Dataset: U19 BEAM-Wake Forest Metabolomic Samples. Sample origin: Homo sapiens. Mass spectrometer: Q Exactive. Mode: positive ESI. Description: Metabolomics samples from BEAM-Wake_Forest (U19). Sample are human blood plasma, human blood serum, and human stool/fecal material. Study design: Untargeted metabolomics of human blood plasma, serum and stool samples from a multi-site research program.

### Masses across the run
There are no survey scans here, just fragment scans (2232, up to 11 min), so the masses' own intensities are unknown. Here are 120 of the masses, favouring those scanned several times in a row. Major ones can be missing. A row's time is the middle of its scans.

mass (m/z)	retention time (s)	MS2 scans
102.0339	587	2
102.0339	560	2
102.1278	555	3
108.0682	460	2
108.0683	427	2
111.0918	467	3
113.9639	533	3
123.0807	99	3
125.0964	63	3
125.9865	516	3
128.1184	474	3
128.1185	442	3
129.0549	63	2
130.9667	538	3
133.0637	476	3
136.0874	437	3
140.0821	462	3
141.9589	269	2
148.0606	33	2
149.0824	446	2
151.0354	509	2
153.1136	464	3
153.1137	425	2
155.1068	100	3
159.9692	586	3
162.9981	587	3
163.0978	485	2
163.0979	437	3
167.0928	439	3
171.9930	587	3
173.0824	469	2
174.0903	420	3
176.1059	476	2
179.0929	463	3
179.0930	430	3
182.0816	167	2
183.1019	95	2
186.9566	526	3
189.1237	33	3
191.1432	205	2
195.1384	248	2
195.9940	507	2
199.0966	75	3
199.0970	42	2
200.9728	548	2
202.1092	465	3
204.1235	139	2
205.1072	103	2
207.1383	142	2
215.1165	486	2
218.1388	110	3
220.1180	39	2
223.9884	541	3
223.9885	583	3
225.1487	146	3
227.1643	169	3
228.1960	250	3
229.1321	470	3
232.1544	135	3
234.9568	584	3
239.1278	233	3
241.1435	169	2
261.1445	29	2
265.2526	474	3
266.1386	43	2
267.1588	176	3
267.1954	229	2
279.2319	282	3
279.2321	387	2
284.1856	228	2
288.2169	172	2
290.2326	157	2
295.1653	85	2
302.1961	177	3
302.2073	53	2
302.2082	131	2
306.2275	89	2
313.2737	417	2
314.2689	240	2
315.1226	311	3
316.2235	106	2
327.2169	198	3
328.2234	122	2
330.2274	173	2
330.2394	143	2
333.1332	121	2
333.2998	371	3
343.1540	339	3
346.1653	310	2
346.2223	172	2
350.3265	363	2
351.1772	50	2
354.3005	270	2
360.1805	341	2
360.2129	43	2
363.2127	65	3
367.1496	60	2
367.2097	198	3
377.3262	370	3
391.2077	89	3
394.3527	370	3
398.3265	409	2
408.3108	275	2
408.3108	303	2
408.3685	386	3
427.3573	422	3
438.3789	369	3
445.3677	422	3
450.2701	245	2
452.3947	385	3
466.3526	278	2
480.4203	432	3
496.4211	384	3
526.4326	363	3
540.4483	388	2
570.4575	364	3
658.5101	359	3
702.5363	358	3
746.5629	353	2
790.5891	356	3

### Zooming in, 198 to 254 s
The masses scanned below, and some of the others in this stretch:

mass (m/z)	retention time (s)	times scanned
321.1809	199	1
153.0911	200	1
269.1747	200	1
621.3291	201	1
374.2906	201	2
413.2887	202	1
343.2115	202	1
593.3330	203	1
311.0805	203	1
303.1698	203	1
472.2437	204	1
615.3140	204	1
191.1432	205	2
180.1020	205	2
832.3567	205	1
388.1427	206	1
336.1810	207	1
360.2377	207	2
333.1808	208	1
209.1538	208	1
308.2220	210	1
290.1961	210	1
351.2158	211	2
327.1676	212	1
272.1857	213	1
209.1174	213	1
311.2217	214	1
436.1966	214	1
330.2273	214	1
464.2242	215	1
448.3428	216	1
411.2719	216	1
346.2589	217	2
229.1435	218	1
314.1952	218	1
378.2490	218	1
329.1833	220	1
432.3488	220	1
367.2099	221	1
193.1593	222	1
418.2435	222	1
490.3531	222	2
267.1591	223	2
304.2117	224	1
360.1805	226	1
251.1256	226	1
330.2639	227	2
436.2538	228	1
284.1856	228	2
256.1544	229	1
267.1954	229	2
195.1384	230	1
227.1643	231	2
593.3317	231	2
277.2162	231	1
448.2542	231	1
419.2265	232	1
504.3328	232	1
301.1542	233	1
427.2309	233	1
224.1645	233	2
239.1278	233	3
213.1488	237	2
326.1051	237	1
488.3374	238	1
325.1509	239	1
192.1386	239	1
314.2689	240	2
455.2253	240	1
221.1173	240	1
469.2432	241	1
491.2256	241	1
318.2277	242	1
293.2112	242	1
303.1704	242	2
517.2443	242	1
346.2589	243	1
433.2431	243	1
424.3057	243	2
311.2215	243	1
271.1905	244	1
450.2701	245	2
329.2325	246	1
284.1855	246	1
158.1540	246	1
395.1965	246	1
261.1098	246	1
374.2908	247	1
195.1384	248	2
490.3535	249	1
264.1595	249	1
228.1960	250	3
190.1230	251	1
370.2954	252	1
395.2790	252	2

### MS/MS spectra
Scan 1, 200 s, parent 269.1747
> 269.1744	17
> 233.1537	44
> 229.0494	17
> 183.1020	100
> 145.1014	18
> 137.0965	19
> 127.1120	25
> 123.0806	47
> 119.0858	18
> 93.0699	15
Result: The ion is C15H25O4+. Confidence 1.00.
Assigned peaks: 93.0699 C7H9+; 119.0858 C9H11+; 123.0806 C8H11O+; 127.1120 C8H15O+; 137.0965 C9H13O+; 145.1014 C11H13+; 183.1020 C10H15O3+ loss of C5H10O; 233.1537 C15H21O2+ loss of 2 H2O; 269.1744 precursor

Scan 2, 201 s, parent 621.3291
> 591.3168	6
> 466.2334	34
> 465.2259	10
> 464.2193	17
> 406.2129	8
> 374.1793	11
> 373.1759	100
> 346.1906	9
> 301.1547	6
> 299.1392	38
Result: Best ion formula, uncertain: C34H45N4O7+. Confidence 0.74.
Assigned peaks: 299.1392 C17H19N2O3+; 301.1547 C17H21N2O3+; 373.1759 C20H25N2O5+; 406.2129 C24H28N3O3+; 464.2193 C26H30N3O5+; 465.2259 C26H31N3O5+•; 466.2334 C26H32N3O5+; 591.3168 C33H43N4O6+ loss of CH2O

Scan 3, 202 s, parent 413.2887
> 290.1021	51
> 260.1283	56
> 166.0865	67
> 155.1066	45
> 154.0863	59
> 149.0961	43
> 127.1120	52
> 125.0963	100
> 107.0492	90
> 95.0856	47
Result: Best ion formula, uncertain: C23H41O6+. Another ion of the same compound would help confirm this. Confidence 0.56.
Assigned peaks: 95.0856 C7H11+; 107.0492 C7H7O+; 125.0963 C8H13O+; 127.1120 C8H15O+; 149.0961 C10H13O+; 155.1066 C9H15O2+

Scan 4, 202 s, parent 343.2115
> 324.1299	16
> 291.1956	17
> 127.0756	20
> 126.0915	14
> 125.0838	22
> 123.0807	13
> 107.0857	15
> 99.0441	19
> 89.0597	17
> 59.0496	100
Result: Best ion formula, uncertain: C18H31O6+. Confidence 0.78.
Assigned peaks: 59.0496 C3H7O+; 89.0597 C4H9O2+; 99.0441 C5H7O2+; 107.0857 C8H11+; 123.0807 C8H11O+; 127.0756 C7H11O2+

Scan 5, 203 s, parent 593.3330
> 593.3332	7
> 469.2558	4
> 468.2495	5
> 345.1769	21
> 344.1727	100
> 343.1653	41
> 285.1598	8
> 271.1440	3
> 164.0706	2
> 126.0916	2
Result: Likely formula C33H44N4O6 ([M+H]+, ion C33H45N4O6+). Confidence 0.74. Class: Tetrapyrroles and derivatives.
Possible structures for C33H44N4O6 [M+H]+ (probability): 0.16 CCC1=C(C)C(Cc2[nH]c(C=C3N=C(CC4NC(=O)C(C)C4CC)C(C)=C3CCC(=O)O)c(CCC(=O)O)c2C)NC1=O (in silico); 0.84 none of these
Assigned peaks: 285.1598 C17H21N2O2+; 343.1653 C19H23N2O4+; 344.1727 C19H24N2O4+•; 468.2495 C26H34N3O5+; 593.3332 precursor

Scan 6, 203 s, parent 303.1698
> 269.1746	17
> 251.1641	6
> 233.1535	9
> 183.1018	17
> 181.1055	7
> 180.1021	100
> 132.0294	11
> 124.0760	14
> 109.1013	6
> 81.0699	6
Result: Best ion formula, uncertain: C17H23N2O3+. Confidence 0.73.
Assigned peaks: 81.0699 C6H9+; 109.1013 C8H13+; 124.0760 C7H10NO+; 180.1021 C10H14NO2+; 183.1018 C10H15O3+; 233.1535 C15H21O2+ loss of C2H2N2O

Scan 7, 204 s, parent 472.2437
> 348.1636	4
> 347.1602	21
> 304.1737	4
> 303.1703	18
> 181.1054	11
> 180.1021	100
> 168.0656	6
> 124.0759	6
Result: Best ion formula, uncertain: C25H34N3O6+. This scan alone may not settle the call. Confidence 0.78.
Assigned peaks: 124.0759 C7H10NO+; 168.0656 C8H10NO3+; 180.1021 C10H14NO2+; 303.1703 C17H23N2O3+; 347.1602 C18H23N2O5+

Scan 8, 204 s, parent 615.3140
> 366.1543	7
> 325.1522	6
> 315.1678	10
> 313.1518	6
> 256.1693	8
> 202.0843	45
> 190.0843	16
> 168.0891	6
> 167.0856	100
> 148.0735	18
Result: Comes out with scan 5, and the two masses fit one molecule, C33H44N4O6, as [M+H]+ there and [M+Na]+ here. [M+Na]+ of C33H44N4O6; best candidate, uncertain: Urobilinogen, CCC1=C(C)C(Cc2[nH]c(Cc3[nH]c(CC4NC(=O)C(C)=C4CC)c(C)c3CCC(=O)O)c(CCC(=O)O)c2C)NC1=O. Confidence 0.57. Class: Tetrapyrroles and derivatives.
Possible structures for C33H44N4O6 [M+Na]+ (probability): 0.57 Urobilinogen, CCC1=C(C)C(Cc2[nH]c(Cc3[nH]c(CC4NC(=O)C(C)=C4CC)c(C)c3CCC(=O)O)c(CCC(=O)O)c2C)NC1=O; 0.04 CCC1=C(C)C(Cc2[nH]c(Cc3[nH]c(CC4NC(=O)C(CC)=C4C)c(C)c3CCC(=O)O)c(CCC(=O)O)c2C)NC1=O; 0.39 none of these
Assigned peaks: 148.0735 C7H11NNaO+; 167.0856 C13H11+; 190.0843 C9H13NNaO2+; 202.0843 C10H13NNaO2+; 256.1693 C17H22NO+; 315.1678 C16H24N2NaO3+; 325.1522 C17H22N2NaO3+

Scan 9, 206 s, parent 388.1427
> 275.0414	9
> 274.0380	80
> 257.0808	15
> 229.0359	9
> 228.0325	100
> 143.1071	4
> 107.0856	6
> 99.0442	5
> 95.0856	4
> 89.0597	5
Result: Fragments with one fitting formula: 107.0856 C8H11+, 99.0442 C5H7O2+, 89.0597 C4H9O2+. Tentative formulas, best first: C17H26NO7S+, score 0.39.

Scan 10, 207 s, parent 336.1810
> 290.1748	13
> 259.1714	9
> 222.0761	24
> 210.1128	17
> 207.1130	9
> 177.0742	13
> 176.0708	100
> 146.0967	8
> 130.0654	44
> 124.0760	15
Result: Likely formula C18H25NO5 ([M+H]+, ion C18H26NO5+). Confidence 0.94. Class: Carboxylic acids and derivatives.
Possible structures for C18H25NO5 [M+H]+ (probability): 0.17 CCCCCC(=O)CC(NC(Cc1ccccc1)C(=O)O)C(=O)O (in silico); 0.83 none of these
Assigned peaks: 124.0760 C7H10NO+; 130.0654 C9H8N+; 146.0967 C10H12N+; 176.0708 C10H10NO2+; 210.1128 C11H16NO3+; 222.0761 C11H12NO4+; 290.1748 C17H24NO3+ loss of CH2O2

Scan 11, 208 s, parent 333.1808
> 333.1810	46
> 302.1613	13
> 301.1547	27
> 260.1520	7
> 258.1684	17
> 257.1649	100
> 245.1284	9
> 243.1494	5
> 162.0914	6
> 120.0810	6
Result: Likely formula C18H24N2O4 ([M+H]+, ion C18H25N2O4+). Confidence 0.98.
Assigned peaks: 120.0810 C8H10N+; 162.0914 C10H12NO+; 243.1494 C15H19N2O+ loss of C3H6O3; 245.1284 C14H17N2O2+ loss of C4H8O2; 257.1649 C16H21N2O+ loss of C2H4O3; 301.1547 C17H21N2O3+ loss of CH4O; 333.1810 precursor

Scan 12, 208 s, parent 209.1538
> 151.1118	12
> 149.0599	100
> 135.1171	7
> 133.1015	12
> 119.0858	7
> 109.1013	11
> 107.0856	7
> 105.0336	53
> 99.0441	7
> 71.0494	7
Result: Likely formula C13H20O2 ([M+H]+, ion C13H21O2+). Much of the strong signal is not assigned to this ion.

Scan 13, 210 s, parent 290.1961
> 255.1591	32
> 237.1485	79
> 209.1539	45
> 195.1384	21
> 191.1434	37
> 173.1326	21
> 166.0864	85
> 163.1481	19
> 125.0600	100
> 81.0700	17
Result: Likely formula C14H24O5 ([M+NH4]+, ion C14H28NO5+). Confidence 0.99.
Assigned peaks: 81.0700 C6H9+; 125.0600 C7H9O2+; 163.1481 C12H19+; 173.1326 C13H17+; 191.1434 C13H19O+; 195.1384 C12H19O2+; 209.1539 C13H21O2+; 237.1485 C14H21O3+ loss of 2 H2O + NH3; 255.1591 C14H23O4+ loss of H2O + NH3

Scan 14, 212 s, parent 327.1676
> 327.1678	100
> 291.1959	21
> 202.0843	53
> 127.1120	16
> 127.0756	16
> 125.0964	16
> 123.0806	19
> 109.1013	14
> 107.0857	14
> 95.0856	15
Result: Best ion formula, uncertain: C17H24N2NaO3+. Another ion of the same compound would help confirm this. Confidence 0.65.
Assigned peaks: 95.0856 C7H11+; 107.0857 C8H11+; 109.1013 C8H13+; 123.0806 C8H11O+; 125.0964 C8H13O+; 127.0756 C7H11O2+; 127.1120 C8H15O+; 202.0843 C10H13NNaO2+; 327.1678 precursor

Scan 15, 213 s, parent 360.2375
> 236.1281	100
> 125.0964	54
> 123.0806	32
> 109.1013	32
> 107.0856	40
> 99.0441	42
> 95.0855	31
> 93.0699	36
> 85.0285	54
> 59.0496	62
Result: Likely formula C18H30O6 ([M+NH4]+, ion C18H34NO6+). Confidence 0.85.
Assigned peaks: 59.0496 C3H7O+; 85.0285 C4H5O2+; 93.0699 C7H9+; 95.0855 C7H11+; 99.0441 C5H7O2+; 107.0856 C8H11+; 109.1013 C8H13+; 123.0806 C8H11O+; 125.0964 C8H13O+

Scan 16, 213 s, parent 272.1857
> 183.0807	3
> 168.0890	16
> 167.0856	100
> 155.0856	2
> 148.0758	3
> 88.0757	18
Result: Best ion formula, uncertain: C14H26NO4+. Much of the strong signal is not assigned to this ion.

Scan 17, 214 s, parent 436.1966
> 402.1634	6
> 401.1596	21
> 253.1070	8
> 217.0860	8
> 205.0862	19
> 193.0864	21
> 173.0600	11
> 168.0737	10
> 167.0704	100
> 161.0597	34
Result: Likely formula C22H26O8 ([M+NH4]+, ion C22H30NO8+). Confidence 0.99. Class: Furanoid lignans.
Possible structures for C22H26O8 [M+NH4]+ (probability): 0.15 3,4-bis[(4-hydroxy-3,5-dimethoxyphenyl)methyl]oxolan-2-one, COc1cc(CC2COC(=O)C2Cc2cc(OC)c(O)c(OC)c2)cc(OC)c1O (in silico); 0.85 none of these
Assigned peaks: 161.0597 C10H9O2+; 167.0704 C9H11O3+; 173.0600 C11H9O2+; 193.0864 C11H13O3+; 205.0862 C12H13O3+; 217.0860 C13H13O3+; 253.1070 C13H17O5+; 401.1596 C22H25O7+ loss of H2O + NH3

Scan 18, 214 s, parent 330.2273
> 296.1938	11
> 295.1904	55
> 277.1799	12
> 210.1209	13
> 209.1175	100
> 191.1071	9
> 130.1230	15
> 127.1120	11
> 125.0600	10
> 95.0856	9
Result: Likely formula C17H28O5 ([M+NH4]+, ion C17H32NO5+). Much of the strong signal is not assigned to this ion.

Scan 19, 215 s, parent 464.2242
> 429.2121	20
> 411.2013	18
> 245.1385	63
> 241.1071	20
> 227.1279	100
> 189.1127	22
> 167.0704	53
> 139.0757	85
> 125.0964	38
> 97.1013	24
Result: Fragments with one fitting formula: 139.0757 C8H11O2+, 125.0964 C8H13O+, 97.1013 C7H13+. Tentative formulas, best first: C19H34N3O10+, score 0.48.

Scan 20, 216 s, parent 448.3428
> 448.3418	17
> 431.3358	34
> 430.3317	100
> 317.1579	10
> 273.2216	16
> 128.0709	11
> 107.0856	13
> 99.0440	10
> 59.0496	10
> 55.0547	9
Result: Best ion formula, uncertain: C27H46NO4+. Confidence 0.74.
Assigned peaks: 55.0547 C4H7+; 59.0496 C3H7O+; 99.0440 C5H7O2+; 107.0856 C8H11+; 128.0709 C6H10NO2+; 273.2216 C19H29O+; 430.3317 C27H44NO3+ loss of H2O; 448.3418 precursor

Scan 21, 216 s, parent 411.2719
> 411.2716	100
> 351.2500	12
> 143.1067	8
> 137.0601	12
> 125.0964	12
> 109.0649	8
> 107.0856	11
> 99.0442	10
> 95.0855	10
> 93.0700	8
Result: Likely formula C21H40O6 ([M+Na]+, ion C21H40NaO6+). Another ion of the same compound would help confirm this. Confidence 0.83.
Assigned peaks: 93.0700 C7H9+; 95.0855 C7H11+; 99.0442 C5H7O2+; 107.0856 C8H11+; 109.0649 C7H9O+; 125.0964 C8H13O+; 137.0601 C8H9O2+; 143.1067 C8H15O2+; 351.2500 C19H36NaO4+ loss of C2H4O2; 411.2716 precursor

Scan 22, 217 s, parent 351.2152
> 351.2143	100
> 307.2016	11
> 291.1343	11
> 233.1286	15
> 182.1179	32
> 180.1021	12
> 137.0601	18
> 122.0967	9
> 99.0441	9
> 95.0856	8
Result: Best ion formula, uncertain: C18H32NaO5+. Confidence 0.56.
Assigned peaks: 95.0856 C7H11+; 99.0441 C5H7O2+; 137.0601 C8H9O2+; 351.2143 precursor

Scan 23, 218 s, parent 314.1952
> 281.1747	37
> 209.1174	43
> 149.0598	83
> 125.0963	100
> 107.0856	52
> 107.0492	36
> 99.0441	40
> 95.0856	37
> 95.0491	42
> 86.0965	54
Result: Fragments with one fitting formula: 125.0963 C8H13O+, 107.0856 C8H11+, 107.0492 C7H7O+, 99.0441 C5H7O2+, 95.0856 C7H11+, 95.0491 C6H7O+, 86.0965 C5H12N+. Often a marker: 86.0965 (leucine or isoleucine immonium); isomers are possible.

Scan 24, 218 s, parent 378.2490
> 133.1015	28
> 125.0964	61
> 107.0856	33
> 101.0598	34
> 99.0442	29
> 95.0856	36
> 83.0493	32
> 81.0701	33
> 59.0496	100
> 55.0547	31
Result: Likely formula C18H32O7 ([M+NH4]+, ion C18H36NO7+). Confidence 0.94.
Assigned peaks: 55.0547 C4H7+; 59.0496 C3H7O+; 81.0701 C6H9+; 83.0493 C5H7O+; 95.0856 C7H11+; 99.0442 C5H7O2+; 101.0598 C5H9O2+; 107.0856 C8H11+; 125.0964 C8H13O+; 133.1015 C10H13+

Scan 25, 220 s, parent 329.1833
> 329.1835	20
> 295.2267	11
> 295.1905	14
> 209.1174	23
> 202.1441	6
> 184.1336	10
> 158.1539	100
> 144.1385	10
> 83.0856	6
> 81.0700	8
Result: Best ion formula, uncertain: C17H26N2NaO3+. Another ion of the same compound would help confirm this. Confidence 0.75.
Assigned peaks: 81.0700 C6H9+; 83.0856 C6H11+; 144.1385 C8H18NO+; 158.1539 C9H20NO+; 184.1336 C10H18NO2+; 202.1441 C10H20NO3+; 209.1174 C12H17O3+; 329.1835 precursor

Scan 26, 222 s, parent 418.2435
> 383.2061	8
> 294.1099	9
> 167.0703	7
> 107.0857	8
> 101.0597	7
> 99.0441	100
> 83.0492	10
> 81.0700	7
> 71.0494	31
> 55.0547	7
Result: Likely formula C20H32O8 ([M+NH4]+, ion C20H36NO8+). Confidence 0.93.
Assigned peaks: 55.0547 C4H7+; 71.0494 C4H7O+; 81.0700 C6H9+; 83.0492 C5H7O+; 99.0441 C5H7O2+; 101.0597 C5H9O2+; 107.0857 C8H11+; 167.0703 C9H11O3+; 383.2061 C20H31O7+ loss of H2O + NH3

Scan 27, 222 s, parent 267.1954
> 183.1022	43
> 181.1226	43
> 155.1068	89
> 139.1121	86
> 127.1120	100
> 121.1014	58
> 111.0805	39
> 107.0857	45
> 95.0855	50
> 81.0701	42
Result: The ion is C16H27O3+. Confidence 0.99.
Assigned peaks: 81.0701 C6H9+; 95.0855 C7H11+; 107.0857 C8H11+; 111.0805 C7H11O+; 121.1014 C9H13+; 127.1120 C8H15O+; 139.1121 C9H15O+; 155.1068 C9H15O2+; 181.1226 C11H17O2+ loss of C5H10O; 183.1022 C10H15O3+ loss of C6H12

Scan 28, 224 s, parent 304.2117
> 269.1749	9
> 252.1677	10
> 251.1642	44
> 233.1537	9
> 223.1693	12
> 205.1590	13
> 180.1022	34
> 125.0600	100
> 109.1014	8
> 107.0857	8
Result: Likely formula C15H26O5 ([M+NH4]+, ion C15H30NO5+). Confidence 0.97.
Possible structures for C15H26O5 [M+NH4]+ (probability): 0.11 7-oxopentadecanedioic acid, O=C(O)CCCCCCCC(=O)CCCCCC(=O)O; 0.89 none of these
Assigned peaks: 107.0857 C8H11+; 109.1014 C8H13+; 125.0600 C7H9O2+; 205.1590 C14H21O+; 223.1693 C14H23O2+; 233.1537 C15H21O2+; 251.1642 C15H23O3+ loss of 2 H2O + NH3; 269.1749 C15H25O4+ loss of H2O + NH3

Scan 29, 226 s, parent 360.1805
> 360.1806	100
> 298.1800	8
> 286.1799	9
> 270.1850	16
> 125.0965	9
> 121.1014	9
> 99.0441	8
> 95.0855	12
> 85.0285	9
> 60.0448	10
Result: Best ion formula, uncertain: C20H26NO5+. Confidence 0.64.
Assigned peaks: 60.0448 C2H6NO+; 85.0285 C4H5O2+; 95.0855 C7H11+; 99.0441 C5H7O2+; 121.1014 C9H13+; 125.0965 C8H13O+; 270.1850 C18H24NO+ loss of C2H2O4; 286.1799 C18H24NO2+ loss of C2H2O3; 298.1800 C19H24NO2+ loss of CH2O3; 360.1806 precursor

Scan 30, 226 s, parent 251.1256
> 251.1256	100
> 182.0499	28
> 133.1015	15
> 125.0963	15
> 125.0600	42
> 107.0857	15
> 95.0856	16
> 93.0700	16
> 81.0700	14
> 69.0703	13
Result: Likely formula C12H20O4 ([M+Na]+, ion C12H20NaO4+). Another ion of the same compound would help confirm this. Confidence 0.84.
Assigned peaks: 69.0703 C5H9+; 81.0700 C6H9+; 93.0700 C7H9+; 95.0856 C7H11+; 107.0857 C8H11+; 125.0600 C7H9O2+; 125.0963 C8H13O+; 133.1015 C10H13+; 251.1256 precursor

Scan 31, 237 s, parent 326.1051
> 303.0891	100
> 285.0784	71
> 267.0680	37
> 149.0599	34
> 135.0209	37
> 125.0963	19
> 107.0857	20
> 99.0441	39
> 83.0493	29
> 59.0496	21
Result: Fragments with one fitting formula: 125.0963 C8H13O+, 107.0857 C8H11+, 99.0441 C5H7O2+, 83.0493 C5H7O+, 59.0496 C3H7O+.

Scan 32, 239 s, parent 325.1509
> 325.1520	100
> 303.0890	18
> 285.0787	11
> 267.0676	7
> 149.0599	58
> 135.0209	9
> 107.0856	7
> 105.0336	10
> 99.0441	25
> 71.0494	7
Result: Fragments with one fitting formula: 107.0856 C8H11+, 99.0441 C5H7O2+, 71.0494 C4H7O+.

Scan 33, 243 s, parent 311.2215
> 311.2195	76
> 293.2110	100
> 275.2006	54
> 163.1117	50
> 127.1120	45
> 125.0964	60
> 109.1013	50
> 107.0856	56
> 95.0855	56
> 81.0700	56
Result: [M+H-H2O]+ of C18H32O5. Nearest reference: FA 18:2;O3; the fit is partial. (fatty acid).
Assigned peaks: 81.0700 C6H9+; 95.0855 C7H11+; 107.0856 C8H11+; 109.1013 C8H13+; 125.0964 C8H13O+; 163.1117 C11H15O+; 275.2006 C18H27O2+ loss of 2 H2O; 293.2110 C18H29O3+ loss of H2O; 311.2195 precursor

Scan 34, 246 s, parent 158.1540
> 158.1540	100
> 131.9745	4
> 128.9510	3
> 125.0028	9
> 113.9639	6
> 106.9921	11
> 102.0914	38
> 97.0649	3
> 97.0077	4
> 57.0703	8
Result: The ion is C9H20NO+. Confidence 1.00.
Assigned peaks: 57.0703 C4H9+; 102.0914 C5H12NO+ loss of C4H8; 158.1540 precursor

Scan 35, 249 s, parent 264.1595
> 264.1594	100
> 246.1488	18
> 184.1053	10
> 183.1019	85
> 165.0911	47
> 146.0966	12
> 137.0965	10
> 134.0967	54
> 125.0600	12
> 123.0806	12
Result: The ion is C15H22NO3+. Confidence 0.99.
Assigned peaks: 123.0806 C8H11O+; 125.0600 C7H9O2+; 134.0967 C9H12N+; 137.0965 C9H13O+; 146.0966 C10H12N+; 165.0911 C10H13O2+ loss of C5H9NO; 183.1019 C10H15O3+ loss of C5H7N; 246.1488 C15H20NO2+ loss of H2O; 264.1594 precursor

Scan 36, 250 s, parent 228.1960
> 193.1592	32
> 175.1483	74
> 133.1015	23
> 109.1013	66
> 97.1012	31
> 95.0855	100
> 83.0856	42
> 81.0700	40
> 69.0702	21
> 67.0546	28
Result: The ion is C13H26NO2+. Confidence 1.00. Class: Fatty Acyls.
Assigned peaks: 67.0546 C5H7+; 69.0702 C5H9+; 81.0700 C6H9+; 83.0856 C6H11+; 95.0855 C7H11+; 97.1012 C7H13+; 109.1013 C8H13+; 133.1015 C10H13+; 175.1483 C13H19+ loss of 2 H2O + NH3; 193.1592 C13H21O+ loss of H2O + NH3

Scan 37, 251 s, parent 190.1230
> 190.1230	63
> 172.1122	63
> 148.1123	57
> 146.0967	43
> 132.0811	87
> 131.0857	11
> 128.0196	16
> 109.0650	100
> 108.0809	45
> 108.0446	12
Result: Likely formula C12H15NO ([M+H]+, ion C12H16NO+). Confidence 0.89.
Assigned peaks: 108.0446 C6H6NO+ loss of C6H10; 108.0809 C7H10N+ loss of C5H6O; 109.0650 C7H9O+ loss of C5H7N; 131.0857 C10H11+ loss of C2H5NO; 132.0811 C9H10N+ loss of C3H6O; 146.0967 C10H12N+ loss of C2H4O; 148.1123 C10H14N+ loss of C2H2O; 172.1122 C12H14N+ loss of H2O; 190.1230 precursor

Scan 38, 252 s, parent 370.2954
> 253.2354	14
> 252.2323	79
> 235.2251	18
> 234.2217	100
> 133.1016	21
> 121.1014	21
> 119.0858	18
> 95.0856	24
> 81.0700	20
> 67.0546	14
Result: The ion is C21H40NO4+. Confidence 1.00.
Assigned peaks: 67.0546 C5H7+; 81.0700 C6H9+; 95.0856 C7H11+; 119.0858 C9H11+; 121.1014 C9H13+; 133.1016 C10H13+; 234.2217 C16H28N+; 252.2323 C16H30NO+

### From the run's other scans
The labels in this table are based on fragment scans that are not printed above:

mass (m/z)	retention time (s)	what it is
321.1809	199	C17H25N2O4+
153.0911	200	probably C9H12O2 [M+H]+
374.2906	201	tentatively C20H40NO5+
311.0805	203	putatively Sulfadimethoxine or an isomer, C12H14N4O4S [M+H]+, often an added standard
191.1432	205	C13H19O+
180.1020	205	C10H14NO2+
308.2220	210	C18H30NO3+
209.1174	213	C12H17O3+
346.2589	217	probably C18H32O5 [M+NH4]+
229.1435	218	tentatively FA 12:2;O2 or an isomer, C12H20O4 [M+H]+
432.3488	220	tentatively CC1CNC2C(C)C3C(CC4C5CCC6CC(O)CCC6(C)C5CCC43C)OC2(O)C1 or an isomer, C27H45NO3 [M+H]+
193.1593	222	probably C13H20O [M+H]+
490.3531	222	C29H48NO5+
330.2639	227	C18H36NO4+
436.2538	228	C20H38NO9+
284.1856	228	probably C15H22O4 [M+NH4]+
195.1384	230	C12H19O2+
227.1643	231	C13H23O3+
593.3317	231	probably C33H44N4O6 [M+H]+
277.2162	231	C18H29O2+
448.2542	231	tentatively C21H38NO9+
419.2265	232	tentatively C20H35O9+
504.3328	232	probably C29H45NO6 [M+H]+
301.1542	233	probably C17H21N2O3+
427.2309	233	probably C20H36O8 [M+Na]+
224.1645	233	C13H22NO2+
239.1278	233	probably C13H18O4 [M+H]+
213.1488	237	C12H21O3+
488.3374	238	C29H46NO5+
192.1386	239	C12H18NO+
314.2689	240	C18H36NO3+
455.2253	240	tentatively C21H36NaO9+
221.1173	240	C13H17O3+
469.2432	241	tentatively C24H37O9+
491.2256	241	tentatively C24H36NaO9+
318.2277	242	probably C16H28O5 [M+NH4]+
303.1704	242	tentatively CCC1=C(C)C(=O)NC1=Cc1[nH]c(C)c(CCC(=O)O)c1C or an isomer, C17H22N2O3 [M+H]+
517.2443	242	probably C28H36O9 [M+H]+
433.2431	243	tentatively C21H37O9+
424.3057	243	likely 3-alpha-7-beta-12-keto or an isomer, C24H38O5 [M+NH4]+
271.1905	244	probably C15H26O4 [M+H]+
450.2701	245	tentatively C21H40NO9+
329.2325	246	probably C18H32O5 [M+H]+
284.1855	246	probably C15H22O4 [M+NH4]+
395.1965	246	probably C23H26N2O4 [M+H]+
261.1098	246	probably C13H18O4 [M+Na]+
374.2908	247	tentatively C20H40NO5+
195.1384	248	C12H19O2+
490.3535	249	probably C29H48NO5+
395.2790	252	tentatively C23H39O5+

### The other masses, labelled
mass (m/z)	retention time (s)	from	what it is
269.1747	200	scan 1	C15H25O4+
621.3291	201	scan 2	tentatively C34H45N4O7+
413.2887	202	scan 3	tentatively C23H41O6+
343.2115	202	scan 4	tentatively C18H31O6+
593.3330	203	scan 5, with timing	probably [M+H]+ of the molecule that gives 615.3140 (tentatively Urobilinogen)
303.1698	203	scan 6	tentatively C17H23N2O3+
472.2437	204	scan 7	tentatively C25H34N3O6+
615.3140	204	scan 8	tentatively Urobilinogen, C33H44N4O6 [M+Na]+
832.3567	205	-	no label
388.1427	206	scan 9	no label
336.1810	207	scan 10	probably C18H25NO5 [M+H]+
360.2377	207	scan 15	probably C18H30O6 [M+NH4]+
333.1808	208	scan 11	probably C18H24N2O4 [M+H]+
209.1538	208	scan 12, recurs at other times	probably C13H20O2 [M+H]+ (the spectrum may be mixed) (perhaps background, or a peak's tail)
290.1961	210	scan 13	probably C14H24O5 [M+NH4]+
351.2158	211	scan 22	tentatively C18H32NaO5+
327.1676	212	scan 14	tentatively C17H24N2NaO3+
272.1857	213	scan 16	tentatively C14H26NO4+ (the spectrum may be mixed)
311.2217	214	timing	probably [M+H-H2O]+ of the molecule that gives 346.2589 (C18H32O5)
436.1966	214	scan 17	probably C22H26O8 [M+NH4]+
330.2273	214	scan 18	probably C17H28O5 [M+NH4]+ (the spectrum may be mixed)
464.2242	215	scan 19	no label
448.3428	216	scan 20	tentatively C27H46NO4+
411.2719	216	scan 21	probably C21H40O6 [M+Na]+
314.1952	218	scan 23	no label
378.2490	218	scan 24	probably C18H32O7 [M+NH4]+
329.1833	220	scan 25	tentatively C17H26N2NaO3+
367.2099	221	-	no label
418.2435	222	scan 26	probably C20H32O8 [M+NH4]+
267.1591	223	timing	probably [M+H]+ of the molecule that gives 284.1856 (C15H22O4)
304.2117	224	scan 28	probably C15H26O5 [M+NH4]+
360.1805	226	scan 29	tentatively C20H26NO5+
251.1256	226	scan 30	probably C12H20O4 [M+Na]+
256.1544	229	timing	probably [M+NH4]+ of the molecule that gives 239.1278 (C13H18O4)
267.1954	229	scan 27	C16H27O3+
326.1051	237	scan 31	no label
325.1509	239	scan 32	no label
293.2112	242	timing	probably [M+H-2H2O]+ of the molecule that gives 311.2215 (tentatively FA 18:2;O3 or an isomer)
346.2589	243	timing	probably [M+NH4]+ of the molecule that gives 329.2325 (C18H32O5)
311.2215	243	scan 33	tentatively FA 18:2;O3 or an isomer, C18H32O5 [M+H-H2O]+
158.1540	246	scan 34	C9H20NO+
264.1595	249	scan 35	C15H22NO3+
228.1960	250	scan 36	C13H26NO2+
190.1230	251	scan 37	probably C12H15NO [M+H]+
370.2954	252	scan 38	C21H40NO4+

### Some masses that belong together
- At 204 s, 2 masses probably come from one molecule, tentatively Urobilinogen (C33H44N4O6): 615.3140 [M+Na]+ and 593.3330 [M+H]+.
- At 217 s, 2 masses probably come from one molecule, C18H32O5: 346.2589 [M+NH4]+ and 311.2217 [M+H-H2O]+.
- At 228 s, 2 masses probably come from one molecule, C15H22O4: 284.1856 [M+NH4]+ and 267.1591 [M+H]+.
- At 233 s, 2 masses probably come from one molecule, C13H18O4: 239.1278 [M+H]+ and 256.1544 [M+NH4]+.
- At 243 s, 2 masses probably come from one molecule, tentatively FA 18:2;O3 or an isomer (C18H32O5): 311.2215 [M+H-H2O]+ and 293.2112 [M+H-2H2O]+.
- At 246 s, 2 masses probably come from one molecule, C18H32O5: 329.2325 [M+H]+ and 346.2589 [M+NH4]+.